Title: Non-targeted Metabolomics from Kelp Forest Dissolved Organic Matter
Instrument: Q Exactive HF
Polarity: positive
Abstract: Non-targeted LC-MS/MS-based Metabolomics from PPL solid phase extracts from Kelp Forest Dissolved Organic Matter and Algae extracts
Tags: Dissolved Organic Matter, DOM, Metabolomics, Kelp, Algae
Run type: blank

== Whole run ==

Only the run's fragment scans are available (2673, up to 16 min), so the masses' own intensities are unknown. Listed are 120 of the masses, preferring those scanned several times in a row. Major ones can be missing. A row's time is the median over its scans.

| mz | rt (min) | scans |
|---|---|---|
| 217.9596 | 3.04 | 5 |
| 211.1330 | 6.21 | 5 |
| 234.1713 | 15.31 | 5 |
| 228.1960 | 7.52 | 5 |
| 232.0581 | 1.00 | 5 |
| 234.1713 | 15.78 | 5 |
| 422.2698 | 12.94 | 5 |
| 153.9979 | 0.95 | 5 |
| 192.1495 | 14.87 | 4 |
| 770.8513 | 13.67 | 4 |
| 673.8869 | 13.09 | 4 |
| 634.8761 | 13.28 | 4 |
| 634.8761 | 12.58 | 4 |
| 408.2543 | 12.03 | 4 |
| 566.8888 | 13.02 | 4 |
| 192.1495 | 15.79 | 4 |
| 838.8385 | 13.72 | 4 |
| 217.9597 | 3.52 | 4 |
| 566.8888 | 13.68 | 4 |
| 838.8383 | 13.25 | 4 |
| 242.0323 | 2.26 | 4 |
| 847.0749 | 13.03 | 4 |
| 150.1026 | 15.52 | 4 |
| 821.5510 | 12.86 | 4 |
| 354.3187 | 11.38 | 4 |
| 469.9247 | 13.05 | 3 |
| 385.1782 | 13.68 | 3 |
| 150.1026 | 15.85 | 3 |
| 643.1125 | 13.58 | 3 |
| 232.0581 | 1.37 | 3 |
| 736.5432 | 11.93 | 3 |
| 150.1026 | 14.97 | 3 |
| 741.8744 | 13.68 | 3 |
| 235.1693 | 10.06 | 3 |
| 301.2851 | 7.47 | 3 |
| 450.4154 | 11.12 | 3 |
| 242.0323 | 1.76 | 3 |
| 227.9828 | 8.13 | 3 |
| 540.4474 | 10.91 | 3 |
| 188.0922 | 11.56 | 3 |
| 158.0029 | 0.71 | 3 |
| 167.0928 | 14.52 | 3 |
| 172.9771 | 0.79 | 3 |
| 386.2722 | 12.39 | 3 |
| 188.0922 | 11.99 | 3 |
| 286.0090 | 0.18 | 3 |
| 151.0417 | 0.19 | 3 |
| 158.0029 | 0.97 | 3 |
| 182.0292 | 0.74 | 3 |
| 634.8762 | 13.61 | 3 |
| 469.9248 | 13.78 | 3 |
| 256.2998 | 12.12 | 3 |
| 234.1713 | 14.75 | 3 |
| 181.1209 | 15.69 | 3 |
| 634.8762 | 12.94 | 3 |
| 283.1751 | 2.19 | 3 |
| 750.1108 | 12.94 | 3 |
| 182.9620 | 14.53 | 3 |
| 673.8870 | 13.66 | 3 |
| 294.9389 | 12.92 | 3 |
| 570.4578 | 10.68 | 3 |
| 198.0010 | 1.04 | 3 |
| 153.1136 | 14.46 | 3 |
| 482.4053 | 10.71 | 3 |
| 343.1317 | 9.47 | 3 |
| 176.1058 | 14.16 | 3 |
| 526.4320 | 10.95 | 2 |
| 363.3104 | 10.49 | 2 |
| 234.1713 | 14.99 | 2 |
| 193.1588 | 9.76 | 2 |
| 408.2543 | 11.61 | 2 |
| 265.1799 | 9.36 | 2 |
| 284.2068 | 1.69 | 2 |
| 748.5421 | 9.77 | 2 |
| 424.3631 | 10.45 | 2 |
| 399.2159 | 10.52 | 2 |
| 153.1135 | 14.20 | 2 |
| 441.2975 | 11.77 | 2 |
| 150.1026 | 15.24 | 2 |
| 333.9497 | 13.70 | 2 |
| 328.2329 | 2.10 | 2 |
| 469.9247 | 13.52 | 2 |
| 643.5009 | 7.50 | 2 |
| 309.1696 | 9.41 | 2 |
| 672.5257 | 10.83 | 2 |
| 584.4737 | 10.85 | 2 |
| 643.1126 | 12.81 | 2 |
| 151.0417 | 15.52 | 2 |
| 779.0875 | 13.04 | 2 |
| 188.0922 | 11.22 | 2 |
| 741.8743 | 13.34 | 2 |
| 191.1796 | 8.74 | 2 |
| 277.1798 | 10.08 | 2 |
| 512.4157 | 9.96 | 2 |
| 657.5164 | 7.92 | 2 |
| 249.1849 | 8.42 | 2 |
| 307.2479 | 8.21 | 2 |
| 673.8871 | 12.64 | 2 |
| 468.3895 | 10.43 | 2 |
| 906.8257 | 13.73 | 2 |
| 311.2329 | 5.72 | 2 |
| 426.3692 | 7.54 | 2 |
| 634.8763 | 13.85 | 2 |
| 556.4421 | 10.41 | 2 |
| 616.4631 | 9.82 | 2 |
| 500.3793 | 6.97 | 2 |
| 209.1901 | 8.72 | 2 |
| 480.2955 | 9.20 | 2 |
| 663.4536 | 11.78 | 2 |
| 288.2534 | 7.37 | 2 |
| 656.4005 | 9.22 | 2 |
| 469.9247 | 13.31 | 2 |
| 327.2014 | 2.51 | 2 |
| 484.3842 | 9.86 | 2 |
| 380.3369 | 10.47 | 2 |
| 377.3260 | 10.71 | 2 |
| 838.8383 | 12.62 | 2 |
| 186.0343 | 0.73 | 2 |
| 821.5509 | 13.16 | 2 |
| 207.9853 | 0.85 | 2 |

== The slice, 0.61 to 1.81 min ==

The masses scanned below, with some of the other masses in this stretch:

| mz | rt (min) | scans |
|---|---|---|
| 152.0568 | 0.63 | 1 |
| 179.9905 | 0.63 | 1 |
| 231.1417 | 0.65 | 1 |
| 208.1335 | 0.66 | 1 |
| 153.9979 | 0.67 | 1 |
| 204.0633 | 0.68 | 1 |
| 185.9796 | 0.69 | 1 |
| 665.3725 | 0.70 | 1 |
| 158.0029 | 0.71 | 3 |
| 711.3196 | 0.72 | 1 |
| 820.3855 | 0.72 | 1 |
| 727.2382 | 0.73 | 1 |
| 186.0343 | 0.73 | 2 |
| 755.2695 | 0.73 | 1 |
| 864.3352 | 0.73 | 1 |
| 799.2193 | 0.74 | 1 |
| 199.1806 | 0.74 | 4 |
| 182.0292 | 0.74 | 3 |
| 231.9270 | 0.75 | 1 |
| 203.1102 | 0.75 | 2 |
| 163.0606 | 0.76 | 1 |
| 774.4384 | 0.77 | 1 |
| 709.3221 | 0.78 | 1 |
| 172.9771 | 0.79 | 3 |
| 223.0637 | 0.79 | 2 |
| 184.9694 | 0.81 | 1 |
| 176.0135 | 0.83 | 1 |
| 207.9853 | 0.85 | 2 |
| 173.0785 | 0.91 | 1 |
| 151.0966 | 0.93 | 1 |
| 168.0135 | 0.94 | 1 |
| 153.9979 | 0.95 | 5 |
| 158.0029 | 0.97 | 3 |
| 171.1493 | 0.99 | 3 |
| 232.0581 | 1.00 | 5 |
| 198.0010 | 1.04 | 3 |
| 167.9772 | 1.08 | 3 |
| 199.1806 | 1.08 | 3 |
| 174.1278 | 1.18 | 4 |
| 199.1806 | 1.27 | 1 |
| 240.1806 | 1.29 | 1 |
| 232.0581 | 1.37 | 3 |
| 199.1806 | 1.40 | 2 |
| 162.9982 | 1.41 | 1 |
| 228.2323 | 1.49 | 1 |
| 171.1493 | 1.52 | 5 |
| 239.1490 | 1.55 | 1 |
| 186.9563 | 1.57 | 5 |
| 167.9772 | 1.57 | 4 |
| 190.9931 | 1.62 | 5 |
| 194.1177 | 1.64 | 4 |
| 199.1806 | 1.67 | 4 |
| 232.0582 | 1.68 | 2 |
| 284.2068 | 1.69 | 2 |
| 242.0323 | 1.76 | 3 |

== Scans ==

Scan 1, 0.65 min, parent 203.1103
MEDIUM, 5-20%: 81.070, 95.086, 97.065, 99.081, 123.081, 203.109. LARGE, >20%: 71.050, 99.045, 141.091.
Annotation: Tentative composition C10H19O2S+.
Annotated peaks: 71.050: C4H7O+; 81.070: C6H9+; 95.086: C7H11+; 97.065: C6H9O+; 99.045: C5H7O2+; 99.081: C6H11O+; 123.081: C8H11O+; 141.091: C8H13O2+ (C2H6S lost); 203.109: C10H19O2S+ (precursor)

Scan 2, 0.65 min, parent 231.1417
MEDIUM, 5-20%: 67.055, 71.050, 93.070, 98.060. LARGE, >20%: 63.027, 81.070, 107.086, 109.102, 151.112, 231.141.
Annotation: Tentative composition C12H23O2S+. This spectrum alone may not be enough to confirm it.
Annotated peaks: 63.027: C2H7S+; 67.055: C5H7+; 71.050: C4H7O+; 81.070: C6H9+; 93.070: C7H9+; 107.086: C8H11+; 109.102: C8H13+; 151.112: C10H15O+; 231.141: C12H23O2S+ (precursor)

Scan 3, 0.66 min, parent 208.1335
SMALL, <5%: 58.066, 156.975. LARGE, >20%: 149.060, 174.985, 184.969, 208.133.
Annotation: The ion is C12H18NO2+. This scan alone may not settle the call. Much of the strong signal is not assigned to this ion.

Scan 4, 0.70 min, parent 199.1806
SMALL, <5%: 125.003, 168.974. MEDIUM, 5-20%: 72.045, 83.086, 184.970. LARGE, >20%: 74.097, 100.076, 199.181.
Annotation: C11H23N2O+; most likely C11H22N2O as [M+H]+. No structure assigned. Likely class: Organic carbonic acids and derivatives.
Ranked candidates for C11H22N2O [M+H]+: 0.20 3-cyclohexyl-1,1-diethylurea, CCN(CC)C(=O)NC1CCCCC1; 0.80 other
Annotated peaks: 72.045: C3H6NO+; 74.097: C4H12N+; 83.086: C6H11+; 100.076: C5H10NO+ (C6H13N lost); 199.181: C11H23N2O+ (precursor)

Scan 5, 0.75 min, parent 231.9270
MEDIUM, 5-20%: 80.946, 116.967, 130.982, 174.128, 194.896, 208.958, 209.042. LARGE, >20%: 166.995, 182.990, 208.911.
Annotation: Reads as inorganic or metal-containing ion.

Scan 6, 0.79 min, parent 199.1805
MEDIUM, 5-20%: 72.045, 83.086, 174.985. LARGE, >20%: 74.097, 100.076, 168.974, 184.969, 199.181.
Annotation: C11H23N2O+; most likely C11H22N2O as [M+H]+. No structure assigned. Likely class: Organic carbonic acids and derivatives.
Ranked candidates for C11H22N2O [M+H]+: 0.20 3-cyclohexyl-1,1-diethylurea, CCN(CC)C(=O)NC1CCCCC1; 0.80 other
Annotated peaks: 72.045: C3H6NO+; 74.097: C4H12N+; 83.086: C6H11+; 100.076: C5H10NO+ (C6H13N lost); 199.181: C11H23N2O+ (precursor)

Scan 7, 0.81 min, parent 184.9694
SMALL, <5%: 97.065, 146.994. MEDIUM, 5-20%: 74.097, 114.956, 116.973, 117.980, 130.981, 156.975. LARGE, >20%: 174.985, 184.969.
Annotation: Reads as inorganic or metal-containing ion.

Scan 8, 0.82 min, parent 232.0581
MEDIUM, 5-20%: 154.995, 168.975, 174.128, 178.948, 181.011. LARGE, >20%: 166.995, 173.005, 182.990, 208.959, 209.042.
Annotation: The ion is C10H11NNaO4+. This ion alone may not settle the call. Much of the strong signal is not assigned to this ion.

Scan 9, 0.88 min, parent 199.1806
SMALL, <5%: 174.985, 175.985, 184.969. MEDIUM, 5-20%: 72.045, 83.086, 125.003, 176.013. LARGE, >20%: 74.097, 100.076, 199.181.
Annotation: C11H23N2O+; most likely C11H22N2O as [M+H]+. No structure assigned. Likely class: Organic carbonic acids and derivatives.
Ranked candidates for C11H22N2O [M+H]+: 0.20 3-cyclohexyl-1,1-diethylurea, CCN(CC)C(=O)NC1CCCCC1; 0.80 other
Annotated peaks: 72.045: C3H6NO+; 74.097: C4H12N+; 83.086: C6H11+; 100.076: C5H10NO+ (C6H13N lost); 199.181: C11H23N2O+ (precursor)

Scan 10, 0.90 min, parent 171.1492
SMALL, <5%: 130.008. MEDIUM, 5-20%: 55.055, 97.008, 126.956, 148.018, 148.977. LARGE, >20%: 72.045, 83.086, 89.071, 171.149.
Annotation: C9H19N2O+; most likely C9H18N2O as [M+H]+. No structure assigned.
Ranked candidates for C9H18N2O [M+H]+: 0.25 3-Cyclohexyl-1,1-dimethylurea, CN(C)C(=O)NC1CCCCC1; 0.75 other
Annotated peaks: 55.055: C4H7+; 72.045: C3H6NO+ (C6H13N lost); 83.086: C6H11+ (C3H8N2O lost); 89.071: C3H9N2O+ (C6H10 lost); 171.149: C9H19N2O+ (precursor)

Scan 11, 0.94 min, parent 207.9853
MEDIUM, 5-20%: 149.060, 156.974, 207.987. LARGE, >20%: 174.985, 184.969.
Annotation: Reads as inorganic or metal-containing ion.

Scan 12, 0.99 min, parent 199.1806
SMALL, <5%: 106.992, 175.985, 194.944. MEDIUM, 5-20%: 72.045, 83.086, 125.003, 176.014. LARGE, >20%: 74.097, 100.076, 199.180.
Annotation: C11H23N2O+; most likely C11H22N2O as [M+H]+. No structure assigned. Likely class: Organic carbonic acids and derivatives.
Ranked candidates for C11H22N2O [M+H]+: 0.45 3-cyclohexyl-1,1-diethylurea, CCN(CC)C(=O)NC1CCCCC1; 0.55 other
Annotated peaks: 72.045: C3H6NO+; 74.097: C4H12N+; 83.086: C6H11+; 100.076: C5H10NO+ (C6H13N lost); 199.180: C11H23N2O+ (precursor)

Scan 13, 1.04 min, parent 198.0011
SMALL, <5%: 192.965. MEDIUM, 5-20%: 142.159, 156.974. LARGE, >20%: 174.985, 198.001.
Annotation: Reads as calcium adduct ion (CaC5H8N3OS+).

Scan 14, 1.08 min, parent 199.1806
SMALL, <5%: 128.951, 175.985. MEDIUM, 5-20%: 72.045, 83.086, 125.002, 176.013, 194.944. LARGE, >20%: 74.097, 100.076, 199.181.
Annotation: C11H23N2O+; most likely C11H22N2O as [M+H]+. No structure assigned. Likely class: Organic carbonic acids and derivatives.
Ranked candidates for C11H22N2O [M+H]+: 0.45 3-cyclohexyl-1,1-diethylurea, CCN(CC)C(=O)NC1CCCCC1; 0.55 other
Annotated peaks: 72.045: C3H6NO+; 74.097: C4H12N+; 83.086: C6H11+; 100.076: C5H10NO+ (C6H13N lost); 199.181: C11H23N2O+ (precursor)

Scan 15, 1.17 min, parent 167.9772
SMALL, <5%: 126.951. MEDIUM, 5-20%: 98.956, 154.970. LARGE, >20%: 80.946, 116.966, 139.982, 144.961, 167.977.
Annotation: Reads as inorganic or metal-containing ion.

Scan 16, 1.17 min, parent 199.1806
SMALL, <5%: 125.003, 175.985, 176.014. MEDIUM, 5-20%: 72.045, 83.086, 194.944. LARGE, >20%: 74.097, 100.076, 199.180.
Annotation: C11H23N2O+; most likely C11H22N2O as [M+H]+. No structure assigned. Likely class: Organic carbonic acids and derivatives.
Ranked candidates for C11H22N2O [M+H]+: 0.45 3-cyclohexyl-1,1-diethylurea, CCN(CC)C(=O)NC1CCCCC1; 0.55 other
Annotated peaks: 72.045: C3H6NO+; 74.097: C4H12N+; 83.086: C6H11+; 100.076: C5H10NO+ (C6H13N lost); 199.180: C11H23N2O+ (precursor)

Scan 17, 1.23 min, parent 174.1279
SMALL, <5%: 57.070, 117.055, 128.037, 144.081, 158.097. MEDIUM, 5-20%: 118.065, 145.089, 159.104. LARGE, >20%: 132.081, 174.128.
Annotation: Tentatively 2,2,4-Trimethyl-1,2-dihydroquinoline, CC1=CC(C)(C)Nc2ccccc21 (C12H15N, [M+H]+). Likely class: Quinolines and derivatives.
Ranked candidates for C12H15N [M+H]+: 0.59 2,2,4-Trimethyl-1,2-dihydroquinoline, CC1=CC(C)(C)Nc2ccccc21; 0.41 other
Annotated peaks: 57.070: C4H9+; 118.065: C8H8N+ (C4H8 lost); 132.081: C9H10N+ (C3H6 lost); 144.081: C10H10N+ (C2H6 lost); 145.089: C10H11N+•; 158.097: C11H12N+ (CH4 lost); 159.104: C11H13N+•; 174.128: C12H16N+ (precursor)

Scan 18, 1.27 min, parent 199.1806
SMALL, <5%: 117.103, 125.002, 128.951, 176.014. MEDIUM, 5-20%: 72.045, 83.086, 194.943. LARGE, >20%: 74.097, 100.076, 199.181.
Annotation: C11H23N2O+; most likely C11H22N2O as [M+H]+. No structure assigned. Likely class: Organic carbonic acids and derivatives.
Ranked candidates for C11H22N2O [M+H]+: 0.45 3-cyclohexyl-1,1-diethylurea, CCN(CC)C(=O)NC1CCCCC1; 0.55 other
Annotated peaks: 72.045: C3H6NO+; 74.097: C4H12N+; 83.086: C6H11+; 100.076: C5H10NO+ (C6H13N lost); 199.181: C11H23N2O+ (precursor)

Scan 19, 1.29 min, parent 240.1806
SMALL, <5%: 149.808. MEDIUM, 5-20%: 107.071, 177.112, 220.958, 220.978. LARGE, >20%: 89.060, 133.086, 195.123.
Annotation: Likely 3,6,9,12-Tetraoxatetradecan-1-ol, CCOCCOCCOCCOCCO (C10H22O5, [M+NH4]+). Likely class: Organooxygen compounds.
Ranked candidates for C10H22O5 [M+NH4]+: 0.75 3,6,9,12-Tetraoxatetradecan-1-ol, CCOCCOCCOCCOCCO; 0.25 other
Annotated peaks: 89.060: C4H9O2+; 107.071: C4H11O3+ from *OCCOCCO; 177.112: C8H17O4+; 195.123: C8H19O5+ (C2H7N lost)

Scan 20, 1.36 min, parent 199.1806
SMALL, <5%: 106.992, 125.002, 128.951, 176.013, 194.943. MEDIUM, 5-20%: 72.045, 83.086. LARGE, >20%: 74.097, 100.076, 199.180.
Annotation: C11H23N2O+; most likely C11H22N2O as [M+H]+. No structure assigned. Likely class: Organic carbonic acids and derivatives.
Ranked candidates for C11H22N2O [M+H]+: 0.20 3-cyclohexyl-1,1-diethylurea, CCN(CC)C(=O)NC1CCCCC1; 0.80 other
Annotated peaks: 72.045: C3H6NO+; 74.097: C4H12N+; 83.086: C6H11+; 100.076: C5H10NO+ (C6H13N lost); 199.180: C11H23N2O+ (precursor)

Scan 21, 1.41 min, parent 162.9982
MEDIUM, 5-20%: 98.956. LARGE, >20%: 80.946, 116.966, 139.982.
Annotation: Reads as inorganic or metal-containing ion.

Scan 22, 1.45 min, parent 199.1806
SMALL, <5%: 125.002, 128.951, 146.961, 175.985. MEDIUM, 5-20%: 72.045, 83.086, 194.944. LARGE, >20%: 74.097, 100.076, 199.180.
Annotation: C11H23N2O+; most likely C11H22N2O as [M+H]+. No structure assigned. Likely class: Organic carbonic acids and derivatives.
Ranked candidates for C11H22N2O [M+H]+: 0.45 3-cyclohexyl-1,1-diethylurea, CCN(CC)C(=O)NC1CCCCC1; 0.55 other
Annotated peaks: 72.045: C3H6NO+; 74.097: C4H12N+; 83.086: C6H11+; 100.076: C5H10NO+ (C6H13N lost); 199.180: C11H23N2O+ (precursor)

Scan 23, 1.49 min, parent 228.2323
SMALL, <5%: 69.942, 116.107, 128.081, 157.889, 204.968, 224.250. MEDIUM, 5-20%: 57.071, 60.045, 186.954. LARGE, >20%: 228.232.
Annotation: Tentative composition C14H30NO+.

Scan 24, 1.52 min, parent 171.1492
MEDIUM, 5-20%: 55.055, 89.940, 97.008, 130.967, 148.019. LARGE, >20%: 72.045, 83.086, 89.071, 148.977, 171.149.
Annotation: C9H19N2O+; most likely C9H18N2O as [M+H]+. No structure assigned.
Ranked candidates for C9H18N2O [M+H]+: 0.39 3-Cyclohexyl-1,1-dimethylurea, CN(C)C(=O)NC1CCCCC1; 0.61 other
Annotated peaks: 55.055: C4H7+; 72.045: C3H6NO+ (C6H13N lost); 83.086: C6H11+ (C3H8N2O lost); 89.071: C3H9N2O+ (C6H10 lost); 171.149: C9H19N2O+ (precursor)

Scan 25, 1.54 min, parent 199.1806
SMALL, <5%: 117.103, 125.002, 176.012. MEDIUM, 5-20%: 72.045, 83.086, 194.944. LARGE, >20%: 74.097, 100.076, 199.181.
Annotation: C11H23N2O+; most likely C11H22N2O as [M+H]+. No structure assigned. Likely class: Organic carbonic acids and derivatives.
Ranked candidates for C11H22N2O [M+H]+: 0.45 3-cyclohexyl-1,1-diethylurea, CCN(CC)C(=O)NC1CCCCC1; 0.55 other
Annotated peaks: 72.045: C3H6NO+; 74.097: C4H12N+; 83.086: C6H11+; 100.076: C5H10NO+ (C6H13N lost); 199.181: C11H23N2O+ (precursor)

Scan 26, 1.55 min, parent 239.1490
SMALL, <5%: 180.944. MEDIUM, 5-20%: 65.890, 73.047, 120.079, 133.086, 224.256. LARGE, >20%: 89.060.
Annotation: Tentatively pentaethylene glycol, OCCOCCOCCOCCOCCO (C10H22O6, [M+H]+).
Ranked candidates for C10H22O6 [M+H]+: 0.69 pentaethylene glycol, OCCOCCOCCOCCOCCO; 0.31 other
Annotated peaks: 89.060: C4H9O2+; 133.086: C6H13O3+

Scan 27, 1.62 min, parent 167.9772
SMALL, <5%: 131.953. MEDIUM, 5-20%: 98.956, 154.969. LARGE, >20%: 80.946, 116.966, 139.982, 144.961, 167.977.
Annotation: Reads as inorganic or metal-containing ion.

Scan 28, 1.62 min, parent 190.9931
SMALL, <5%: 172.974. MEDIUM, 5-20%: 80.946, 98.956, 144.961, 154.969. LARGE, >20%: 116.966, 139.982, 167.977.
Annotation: Reads as inorganic or metal-containing ion.

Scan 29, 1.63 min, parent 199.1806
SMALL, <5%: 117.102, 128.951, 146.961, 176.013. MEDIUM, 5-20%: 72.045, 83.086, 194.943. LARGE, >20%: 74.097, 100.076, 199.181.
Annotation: C11H23N2O+; most likely C11H22N2O as [M+H]+. No structure assigned. Likely class: Organic carbonic acids and derivatives.
Ranked candidates for C11H22N2O [M+H]+: 0.45 3-cyclohexyl-1,1-diethylurea, CCN(CC)C(=O)NC1CCCCC1; 0.55 other
Annotated peaks: 72.045: C3H6NO+; 74.097: C4H12N+; 83.086: C6H11+; 100.076: C5H10NO+ (C6H13N lost); 199.181: C11H23N2O+ (precursor)

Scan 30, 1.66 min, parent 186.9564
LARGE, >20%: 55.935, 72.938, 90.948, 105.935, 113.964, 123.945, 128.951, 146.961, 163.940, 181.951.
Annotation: Reads as inorganic or metal-containing ion.

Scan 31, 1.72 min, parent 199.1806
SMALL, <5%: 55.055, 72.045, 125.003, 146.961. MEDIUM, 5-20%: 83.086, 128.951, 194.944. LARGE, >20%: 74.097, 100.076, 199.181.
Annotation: C11H23N2O+; most likely C11H22N2O as [M+H]+. No structure assigned. Likely class: Organic carbonic acids and derivatives.
Ranked candidates for C11H22N2O [M+H]+: 0.45 3-cyclohexyl-1,1-diethylurea, CCN(CC)C(=O)NC1CCCCC1; 0.55 other
Annotated peaks: 72.045: C3H6NO+; 74.097: C4H12N+; 83.086: C6H11+; 100.076: C5H10NO+ (C6H13N lost); 199.181: C11H23N2O+ (precursor)

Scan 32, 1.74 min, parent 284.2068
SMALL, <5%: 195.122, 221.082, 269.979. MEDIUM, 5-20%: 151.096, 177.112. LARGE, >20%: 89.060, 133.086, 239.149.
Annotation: Tentatively 3,6,9,12,15-Pentaoxaheptadecan-1-ol, CCOCCOCCOCCOCCOCCO (C12H26O6, [M+NH4]+). Likely class: Organooxygen compounds.
Ranked candidates for C12H26O6 [M+NH4]+: 0.54 3,6,9,12,15-Pentaoxaheptadecan-1-ol, CCOCCOCCOCCOCCOCCO; 0.46 other
Annotated peaks: 89.060: C4H9O2+; 133.086: C6H13O3+; 151.096: C6H15O4+; 239.149: C10H23O6+ (C2H7N lost)

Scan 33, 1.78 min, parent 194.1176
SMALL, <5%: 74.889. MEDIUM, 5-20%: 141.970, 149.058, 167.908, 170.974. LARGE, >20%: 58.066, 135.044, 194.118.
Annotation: Tentatively (4-carboxyphenyl)methyl-trimethylazanium, C[N+](C)(C)Cc1ccc(C(=O)O)cc1 (C11H16NO2, [M]+).
Ranked candidates for C11H16NO2 [M]+: 0.56 (4-carboxyphenyl)methyl-trimethylazanium, C[N+](C)(C)Cc1ccc(C(=O)O)cc1; 0.06 (3-carboxyphenyl)methyl-trimethylazanium, C[N+](C)(C)Cc1cccc(C(=O)O)c1; 0.38 other
Annotated peaks: 58.066: C3H8N+; 135.044: C8H7O2+ (C3H9N lost); 194.118: C11H16NO2+ (precursor)

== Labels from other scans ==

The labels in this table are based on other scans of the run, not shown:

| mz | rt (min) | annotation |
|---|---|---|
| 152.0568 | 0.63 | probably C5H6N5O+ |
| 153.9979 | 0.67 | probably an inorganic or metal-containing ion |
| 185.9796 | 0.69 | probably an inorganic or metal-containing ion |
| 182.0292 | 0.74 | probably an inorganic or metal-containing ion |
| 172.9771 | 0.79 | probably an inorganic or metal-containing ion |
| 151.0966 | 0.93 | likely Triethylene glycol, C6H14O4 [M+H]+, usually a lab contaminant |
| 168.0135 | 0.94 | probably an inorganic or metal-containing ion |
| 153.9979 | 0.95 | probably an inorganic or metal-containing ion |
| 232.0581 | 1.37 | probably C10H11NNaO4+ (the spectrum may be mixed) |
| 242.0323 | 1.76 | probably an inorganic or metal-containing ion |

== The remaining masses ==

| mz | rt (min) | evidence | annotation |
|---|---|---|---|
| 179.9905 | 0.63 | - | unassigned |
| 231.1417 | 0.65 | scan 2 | tentatively C12H23O2S+ |
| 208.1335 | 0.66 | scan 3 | probably C12H18NO2+ (the spectrum may be mixed) |
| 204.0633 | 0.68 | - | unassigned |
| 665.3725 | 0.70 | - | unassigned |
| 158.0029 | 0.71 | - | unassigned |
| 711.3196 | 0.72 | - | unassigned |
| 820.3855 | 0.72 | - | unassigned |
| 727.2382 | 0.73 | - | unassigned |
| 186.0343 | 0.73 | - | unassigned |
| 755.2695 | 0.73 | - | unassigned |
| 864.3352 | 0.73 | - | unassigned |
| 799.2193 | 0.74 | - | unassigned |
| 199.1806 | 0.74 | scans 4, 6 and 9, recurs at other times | probably C11H22N2O [M+H]+ (perhaps background, or a peak's tail) |
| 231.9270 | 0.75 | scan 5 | probably an inorganic or metal-containing ion |
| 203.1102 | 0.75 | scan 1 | tentatively C10H19O2S+ |
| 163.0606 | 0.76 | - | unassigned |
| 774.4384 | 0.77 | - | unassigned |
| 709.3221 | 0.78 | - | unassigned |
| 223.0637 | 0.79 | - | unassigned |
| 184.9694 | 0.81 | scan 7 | probably an inorganic or metal-containing ion |
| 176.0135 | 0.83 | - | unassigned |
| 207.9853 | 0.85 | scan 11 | probably an inorganic or metal-containing ion |
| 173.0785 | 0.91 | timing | probably [M+Na]+ of the molecule that gives 151.0966 (likely Triethylene glycol), usually a lab contaminant |
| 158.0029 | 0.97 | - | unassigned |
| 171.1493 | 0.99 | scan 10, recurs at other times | probably C9H18N2O [M+H]+ (perhaps background, or a peak's tail) |
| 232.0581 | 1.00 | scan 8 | probably C10H11NNaO4+ (the spectrum may be mixed) |
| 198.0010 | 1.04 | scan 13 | probably a calcium adduct ion |
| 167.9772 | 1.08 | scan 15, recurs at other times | probably an inorganic or metal-containing ion (perhaps background, or a peak's tail) |
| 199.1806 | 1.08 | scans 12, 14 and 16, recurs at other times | probably C11H22N2O [M+H]+ (perhaps background, or a peak's tail) |
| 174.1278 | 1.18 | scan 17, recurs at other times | tentatively 2,2,4-Trimethyl-1,2-dihydroquinoline, C12H15N [M+H]+, usually a lab contaminant (perhaps background, or a peak's tail) |
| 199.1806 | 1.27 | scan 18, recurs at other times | probably C11H22N2O [M+H]+ (perhaps background, or a peak's tail) |
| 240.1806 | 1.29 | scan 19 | likely 3,6,9,12-Tetraoxatetradecan-1-ol, C10H22O5 [M+NH4]+, usually a lab contaminant |
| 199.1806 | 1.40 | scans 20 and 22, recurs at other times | probably C11H22N2O [M+H]+ (perhaps background, or a peak's tail) |
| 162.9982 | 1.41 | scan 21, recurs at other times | probably an inorganic or metal-containing ion (perhaps background, or a peak's tail) |
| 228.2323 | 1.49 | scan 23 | tentatively C14H30NO+ |
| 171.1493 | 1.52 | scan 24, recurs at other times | probably C9H18N2O [M+H]+ (perhaps background, or a peak's tail) |
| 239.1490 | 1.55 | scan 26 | tentatively pentaethylene glycol, C10H22O6 [M+H]+, usually a lab contaminant |
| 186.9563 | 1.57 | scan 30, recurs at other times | probably an inorganic or metal-containing ion (perhaps background, or a peak's tail) |
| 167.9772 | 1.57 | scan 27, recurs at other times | probably an inorganic or metal-containing ion (perhaps background, or a peak's tail) |
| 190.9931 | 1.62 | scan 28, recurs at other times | probably an inorganic or metal-containing ion (perhaps background, or a peak's tail) |
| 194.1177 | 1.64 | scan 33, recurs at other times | tentatively (4-carboxyphenyl)methyl-trimethylazanium, C11H16NO2 [M]+, usually a lab contaminant (perhaps background, or a peak's tail) |
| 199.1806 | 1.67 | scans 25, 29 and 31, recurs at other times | probably C11H22N2O [M+H]+ (perhaps background, or a peak's tail) |
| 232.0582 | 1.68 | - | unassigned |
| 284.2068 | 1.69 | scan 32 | tentatively 3,6,9,12,15-Pentaoxaheptadecan-1-ol, C12H26O6 [M+NH4]+, usually a lab contaminant |

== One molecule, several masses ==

- At 0.93 min, 2 masses probably come from one molecule, likely Triethylene glycol (C6H14O4), usually a lab contaminant: 151.0966 [M+H]+ and 173.0785 [M+Na]+.